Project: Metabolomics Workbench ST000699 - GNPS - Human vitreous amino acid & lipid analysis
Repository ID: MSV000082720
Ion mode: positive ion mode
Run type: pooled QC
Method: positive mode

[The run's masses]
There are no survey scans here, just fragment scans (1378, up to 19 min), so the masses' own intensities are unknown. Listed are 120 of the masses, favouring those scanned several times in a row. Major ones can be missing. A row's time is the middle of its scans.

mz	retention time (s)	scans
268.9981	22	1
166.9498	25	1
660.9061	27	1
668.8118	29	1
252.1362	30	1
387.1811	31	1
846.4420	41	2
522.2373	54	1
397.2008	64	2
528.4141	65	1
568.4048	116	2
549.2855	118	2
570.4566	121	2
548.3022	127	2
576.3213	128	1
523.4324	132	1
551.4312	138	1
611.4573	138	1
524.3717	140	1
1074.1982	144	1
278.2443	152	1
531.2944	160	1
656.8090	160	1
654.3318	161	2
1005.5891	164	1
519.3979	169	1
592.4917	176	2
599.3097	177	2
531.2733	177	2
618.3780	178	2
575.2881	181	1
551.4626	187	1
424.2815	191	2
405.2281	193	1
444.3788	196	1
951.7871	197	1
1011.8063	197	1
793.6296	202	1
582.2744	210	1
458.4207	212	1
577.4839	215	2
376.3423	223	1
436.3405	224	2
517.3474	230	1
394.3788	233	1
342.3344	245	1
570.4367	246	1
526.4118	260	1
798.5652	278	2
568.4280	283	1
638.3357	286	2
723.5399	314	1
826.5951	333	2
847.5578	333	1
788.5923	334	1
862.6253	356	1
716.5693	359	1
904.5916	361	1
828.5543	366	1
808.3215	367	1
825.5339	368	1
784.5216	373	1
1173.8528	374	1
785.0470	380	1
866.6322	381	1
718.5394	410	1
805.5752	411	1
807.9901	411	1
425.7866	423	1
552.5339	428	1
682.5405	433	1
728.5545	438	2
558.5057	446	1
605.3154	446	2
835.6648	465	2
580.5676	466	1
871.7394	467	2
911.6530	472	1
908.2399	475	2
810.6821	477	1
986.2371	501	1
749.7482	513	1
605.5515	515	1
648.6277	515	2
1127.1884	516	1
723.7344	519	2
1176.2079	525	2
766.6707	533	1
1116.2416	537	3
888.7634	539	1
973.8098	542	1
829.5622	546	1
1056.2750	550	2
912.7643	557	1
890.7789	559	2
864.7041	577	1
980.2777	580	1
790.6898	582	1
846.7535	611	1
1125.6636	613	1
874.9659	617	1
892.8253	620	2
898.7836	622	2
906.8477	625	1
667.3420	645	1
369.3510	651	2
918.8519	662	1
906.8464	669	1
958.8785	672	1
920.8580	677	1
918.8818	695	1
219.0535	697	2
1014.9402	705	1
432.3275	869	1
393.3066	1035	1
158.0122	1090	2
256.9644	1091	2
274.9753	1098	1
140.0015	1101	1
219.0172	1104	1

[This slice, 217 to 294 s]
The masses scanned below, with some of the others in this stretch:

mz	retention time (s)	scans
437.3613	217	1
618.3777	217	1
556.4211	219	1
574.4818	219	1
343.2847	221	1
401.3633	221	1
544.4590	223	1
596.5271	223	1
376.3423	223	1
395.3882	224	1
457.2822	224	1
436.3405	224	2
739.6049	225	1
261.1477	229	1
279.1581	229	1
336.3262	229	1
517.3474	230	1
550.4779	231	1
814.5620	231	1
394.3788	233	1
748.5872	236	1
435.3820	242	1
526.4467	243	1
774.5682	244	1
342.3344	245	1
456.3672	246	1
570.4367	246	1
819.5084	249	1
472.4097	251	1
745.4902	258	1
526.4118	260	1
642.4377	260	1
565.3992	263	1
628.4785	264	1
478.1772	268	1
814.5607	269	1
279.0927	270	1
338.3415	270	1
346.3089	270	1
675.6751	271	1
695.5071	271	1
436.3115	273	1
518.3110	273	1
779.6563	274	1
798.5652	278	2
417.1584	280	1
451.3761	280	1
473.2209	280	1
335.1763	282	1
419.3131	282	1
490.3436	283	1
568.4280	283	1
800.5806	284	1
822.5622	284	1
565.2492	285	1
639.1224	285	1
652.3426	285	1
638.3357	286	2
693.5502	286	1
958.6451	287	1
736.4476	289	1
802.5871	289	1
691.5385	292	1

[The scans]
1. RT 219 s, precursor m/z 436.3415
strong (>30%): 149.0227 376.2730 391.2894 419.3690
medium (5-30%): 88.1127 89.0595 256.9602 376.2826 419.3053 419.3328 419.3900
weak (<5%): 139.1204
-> Ion formula C26H46NO4+; adduct and structure open. This scan alone may not settle the call.

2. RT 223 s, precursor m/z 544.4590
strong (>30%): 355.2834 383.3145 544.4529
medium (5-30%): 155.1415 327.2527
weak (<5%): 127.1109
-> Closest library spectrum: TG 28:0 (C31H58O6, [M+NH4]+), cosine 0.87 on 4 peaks; too weak to name it. Formula candidates: C31H62NO6+, score 0.39.

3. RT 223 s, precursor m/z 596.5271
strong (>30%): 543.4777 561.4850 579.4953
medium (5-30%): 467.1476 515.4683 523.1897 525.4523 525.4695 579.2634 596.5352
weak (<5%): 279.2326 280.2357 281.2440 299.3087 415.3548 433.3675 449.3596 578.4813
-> Formula candidates: C36H70NO5+, score 0.30.

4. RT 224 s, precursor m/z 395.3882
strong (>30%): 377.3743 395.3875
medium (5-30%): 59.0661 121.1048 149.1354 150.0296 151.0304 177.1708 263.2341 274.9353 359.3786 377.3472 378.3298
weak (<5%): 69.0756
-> Tentative composition C26H51O2+.

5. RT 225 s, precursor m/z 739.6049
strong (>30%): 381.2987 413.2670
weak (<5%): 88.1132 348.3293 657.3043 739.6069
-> Tentative composition C42H84NaO8+.

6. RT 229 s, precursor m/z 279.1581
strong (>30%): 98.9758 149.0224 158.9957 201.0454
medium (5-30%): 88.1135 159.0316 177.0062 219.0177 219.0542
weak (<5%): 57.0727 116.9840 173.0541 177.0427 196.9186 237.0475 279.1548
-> Probably not a sample metabolite as such: calcium adduct ion, CaC10H27N2O4+.

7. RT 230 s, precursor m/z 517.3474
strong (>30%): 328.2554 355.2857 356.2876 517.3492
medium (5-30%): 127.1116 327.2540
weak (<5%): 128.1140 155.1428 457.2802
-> Tentative composition C29H50NaO6+. Another ion of the same compound would help confirm this.

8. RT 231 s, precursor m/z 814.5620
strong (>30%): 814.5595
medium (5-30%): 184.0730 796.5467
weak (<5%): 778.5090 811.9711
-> Peaks explained: 796.5467 C44H79NO9P+, 184.0730 C5H15NO4P+. Likely formula C44H80NO10P ([M+H]+, ion C44H81NO10P+). Likely class: Glycerophospholipids.

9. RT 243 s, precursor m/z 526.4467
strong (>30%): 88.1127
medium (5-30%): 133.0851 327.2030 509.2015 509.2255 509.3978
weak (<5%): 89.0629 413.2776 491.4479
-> Formula candidates: C31H60NO5+, score 0.55. Fragments with one fitting formula: 88.1127 C5H14N+.

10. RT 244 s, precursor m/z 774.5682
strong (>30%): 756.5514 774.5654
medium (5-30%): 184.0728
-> Assigned product ions: 756.5514 C42H79NO8P+, 184.0728 C5H15NO4P+. Probably PC 34:2;O, C42H80NO9P, as [M+H]+.

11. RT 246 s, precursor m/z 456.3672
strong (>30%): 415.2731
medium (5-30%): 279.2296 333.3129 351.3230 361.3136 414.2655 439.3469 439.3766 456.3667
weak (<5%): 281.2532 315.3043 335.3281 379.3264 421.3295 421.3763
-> Tentative composition C26H50NO5+. This scan alone may not settle the call. Much of the strong signal is not assigned to this ion.

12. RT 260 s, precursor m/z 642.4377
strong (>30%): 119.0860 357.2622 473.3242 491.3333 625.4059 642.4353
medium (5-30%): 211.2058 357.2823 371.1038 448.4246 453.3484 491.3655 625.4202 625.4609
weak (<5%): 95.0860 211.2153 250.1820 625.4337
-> Fragments with one fitting formula: 119.0860 C9H11+, 95.0860 C7H11+.

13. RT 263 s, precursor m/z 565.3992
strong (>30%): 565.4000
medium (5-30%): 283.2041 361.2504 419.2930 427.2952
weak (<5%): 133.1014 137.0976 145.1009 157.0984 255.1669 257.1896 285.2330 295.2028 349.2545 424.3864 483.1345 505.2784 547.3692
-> Possibly a dimer of the ion at 283.2041. Fragments with one fitting formula: 145.1009 C11H13+, 133.1014 C10H13+.

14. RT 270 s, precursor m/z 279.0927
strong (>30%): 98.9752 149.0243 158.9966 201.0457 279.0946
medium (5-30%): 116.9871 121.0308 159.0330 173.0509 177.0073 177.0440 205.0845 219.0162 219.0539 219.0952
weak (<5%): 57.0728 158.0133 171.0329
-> Ion formula C18H16OP+; adduct and structure open. Much of the strong signal is not assigned to this ion.

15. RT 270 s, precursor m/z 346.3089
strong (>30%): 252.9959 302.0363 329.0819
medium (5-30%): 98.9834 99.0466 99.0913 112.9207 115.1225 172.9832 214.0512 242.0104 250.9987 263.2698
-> Fragments with one fitting formula: 115.1225 C6H15N2+, 99.0913 C5H11N2+.

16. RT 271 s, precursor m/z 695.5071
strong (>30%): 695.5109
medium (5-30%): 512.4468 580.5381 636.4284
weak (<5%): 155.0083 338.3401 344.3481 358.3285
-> Ion formula C37H73N2NaO6P+; adduct and structure open.

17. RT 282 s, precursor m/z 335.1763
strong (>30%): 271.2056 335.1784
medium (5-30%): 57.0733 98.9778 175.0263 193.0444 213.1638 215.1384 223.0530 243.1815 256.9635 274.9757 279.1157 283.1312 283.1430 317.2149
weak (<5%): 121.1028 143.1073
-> Tentative composition C19H28O3P+. Possibly formed in the source.

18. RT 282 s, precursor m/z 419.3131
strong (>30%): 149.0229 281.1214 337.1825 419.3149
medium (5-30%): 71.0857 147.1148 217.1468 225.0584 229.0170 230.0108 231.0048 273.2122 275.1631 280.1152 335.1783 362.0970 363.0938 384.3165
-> Ion formula C26H43O4+; adduct and structure open. This scan alone may not settle the call.

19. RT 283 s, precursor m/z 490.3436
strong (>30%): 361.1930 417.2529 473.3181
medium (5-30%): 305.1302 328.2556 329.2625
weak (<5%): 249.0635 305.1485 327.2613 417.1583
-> Assigned product ions: 473.3181 C29H46O3P+, 361.1930 C21H30O3P+, 305.1302 C17H22O3P+. Tentative composition C29H49NO3P+. Likely class: Benzene and substituted derivatives.

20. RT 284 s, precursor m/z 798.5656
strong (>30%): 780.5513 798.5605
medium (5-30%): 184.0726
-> Likely formula C44H80NO9P ([M+H]+, ion C44H81NO9P+). This scan alone may not settle the call.

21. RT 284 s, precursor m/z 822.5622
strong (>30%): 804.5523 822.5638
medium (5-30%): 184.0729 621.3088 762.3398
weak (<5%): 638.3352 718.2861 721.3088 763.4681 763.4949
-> Likely formula C46H80NO9P ([M+H]+, ion C46H81NO9P+). Likely class: Glycerophospholipids. This scan alone may not settle the call.

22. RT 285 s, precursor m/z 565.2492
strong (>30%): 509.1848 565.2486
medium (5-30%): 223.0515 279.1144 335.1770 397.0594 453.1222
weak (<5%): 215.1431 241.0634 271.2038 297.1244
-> Fragment formulas: 509.1848 C25H35O7P2+, 453.1222 C21H27O7P2+, 223.0515 C11H12O3P+. Tentative composition C29H43O7P2+.

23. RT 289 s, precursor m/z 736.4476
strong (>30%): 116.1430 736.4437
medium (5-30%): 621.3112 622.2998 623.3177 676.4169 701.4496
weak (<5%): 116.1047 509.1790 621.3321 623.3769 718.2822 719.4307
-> Fragments with one fitting formula: 116.1430 C7H18N+.

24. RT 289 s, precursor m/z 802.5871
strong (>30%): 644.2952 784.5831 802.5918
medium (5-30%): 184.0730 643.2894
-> Assigned ions: 784.5831 C44H83NO8P+, 184.0730 C5H15NO4P+. Likely formula C44H84NO9P ([M+H]+, ion C44H85NO9P+).

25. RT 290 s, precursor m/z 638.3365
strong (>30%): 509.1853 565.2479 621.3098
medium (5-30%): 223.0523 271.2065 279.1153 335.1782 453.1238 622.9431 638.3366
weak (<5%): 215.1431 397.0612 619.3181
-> Assigned ions: 621.3098 C33H51O7P2+, 565.2479 C29H43O7P2+, 509.1853 C25H35O7P2+, 453.1238 C21H27O7P2+, 279.1153 C15H20O3P+, 271.2065 C19H27O+. Tentative composition C33H54NO7P2+.
Chance of each structure for C33H50O7P2 [M+NH4]+: CC(C)(C)c1ccc(OP2OCC3(CO2)COP(=O)(Oc2ccc(C(C)(C)C)cc2C(C)(C)C)OC3)c(C(C)(C)C)c1 (30%); something else (70%)

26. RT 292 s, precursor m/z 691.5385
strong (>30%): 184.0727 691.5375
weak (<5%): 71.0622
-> Formula candidates: C37H76N2O7P+, score 0.13.

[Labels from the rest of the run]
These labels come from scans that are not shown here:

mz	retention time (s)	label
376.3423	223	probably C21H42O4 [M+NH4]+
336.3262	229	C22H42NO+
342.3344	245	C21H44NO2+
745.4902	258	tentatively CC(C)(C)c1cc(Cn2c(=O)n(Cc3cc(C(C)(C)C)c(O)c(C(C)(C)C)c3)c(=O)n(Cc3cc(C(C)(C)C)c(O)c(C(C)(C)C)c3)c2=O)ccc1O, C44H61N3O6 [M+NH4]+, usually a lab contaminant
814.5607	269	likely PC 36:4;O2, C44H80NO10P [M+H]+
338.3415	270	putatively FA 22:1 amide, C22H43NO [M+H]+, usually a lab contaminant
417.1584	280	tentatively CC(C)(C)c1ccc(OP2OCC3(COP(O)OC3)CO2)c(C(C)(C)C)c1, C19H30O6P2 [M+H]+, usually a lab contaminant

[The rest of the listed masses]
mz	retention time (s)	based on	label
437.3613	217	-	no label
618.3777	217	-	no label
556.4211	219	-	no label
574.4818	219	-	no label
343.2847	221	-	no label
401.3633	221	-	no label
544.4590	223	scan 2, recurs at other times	no label (perhaps background, or a peak's tail)
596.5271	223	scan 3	no label
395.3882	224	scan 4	tentatively C26H51O2+
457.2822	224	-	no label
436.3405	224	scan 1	probably C26H46NO4+
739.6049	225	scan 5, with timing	probably [2M+Na]+ of the molecule that gives 376.3423 (C21H42O4)
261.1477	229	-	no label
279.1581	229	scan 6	probably a calcium adduct ion
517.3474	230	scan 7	tentatively C29H50NaO6+
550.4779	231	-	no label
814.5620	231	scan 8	probably C44H80NO10P [M+H]+
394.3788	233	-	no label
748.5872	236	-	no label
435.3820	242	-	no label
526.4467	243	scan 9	no label
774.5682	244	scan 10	likely PC 34:2;O, C42H80NO9P [M+H]+
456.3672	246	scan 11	tentatively C26H50NO5+ (the spectrum may be mixed)
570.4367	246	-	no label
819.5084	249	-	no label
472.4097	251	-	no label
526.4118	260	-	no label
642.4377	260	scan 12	no label
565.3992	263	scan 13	no label
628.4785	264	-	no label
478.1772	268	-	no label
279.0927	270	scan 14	probably C18H16OP+ (the spectrum may be mixed)
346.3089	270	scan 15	no label
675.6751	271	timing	probably [2M+H]+ of the molecule that gives 338.3415 (putatively FA 22:1 amide), usually a lab contaminant
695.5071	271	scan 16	probably C37H73N2NaO6P+
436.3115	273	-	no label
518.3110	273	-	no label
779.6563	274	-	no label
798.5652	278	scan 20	probably C44H80NO9P [M+H]+
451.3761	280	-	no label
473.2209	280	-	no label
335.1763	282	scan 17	tentatively C19H28O3P+
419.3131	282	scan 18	probably C26H43O4+
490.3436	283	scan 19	tentatively C29H49NO3P+
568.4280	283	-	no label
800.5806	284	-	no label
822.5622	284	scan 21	probably C46H80NO9P [M+H]+
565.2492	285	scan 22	tentatively C29H43O7P2+
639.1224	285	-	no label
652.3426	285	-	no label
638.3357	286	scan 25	tentatively C33H54NO7P2+
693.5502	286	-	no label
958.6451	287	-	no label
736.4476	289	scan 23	no label
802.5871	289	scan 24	probably C44H84NO9P [M+H]+
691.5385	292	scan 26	no label

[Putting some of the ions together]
- At 223 s, 2 masses probably come from one molecule, C21H42O4: 376.3423 [M+NH4]+ and 739.6049 [2M+Na]+.
- At 270 s, 2 masses probably come from one molecule, putatively FA 22:1 amide (C22H43NO), usually a lab contaminant: 338.3415 [M+H]+ and 675.6751 [2M+H]+.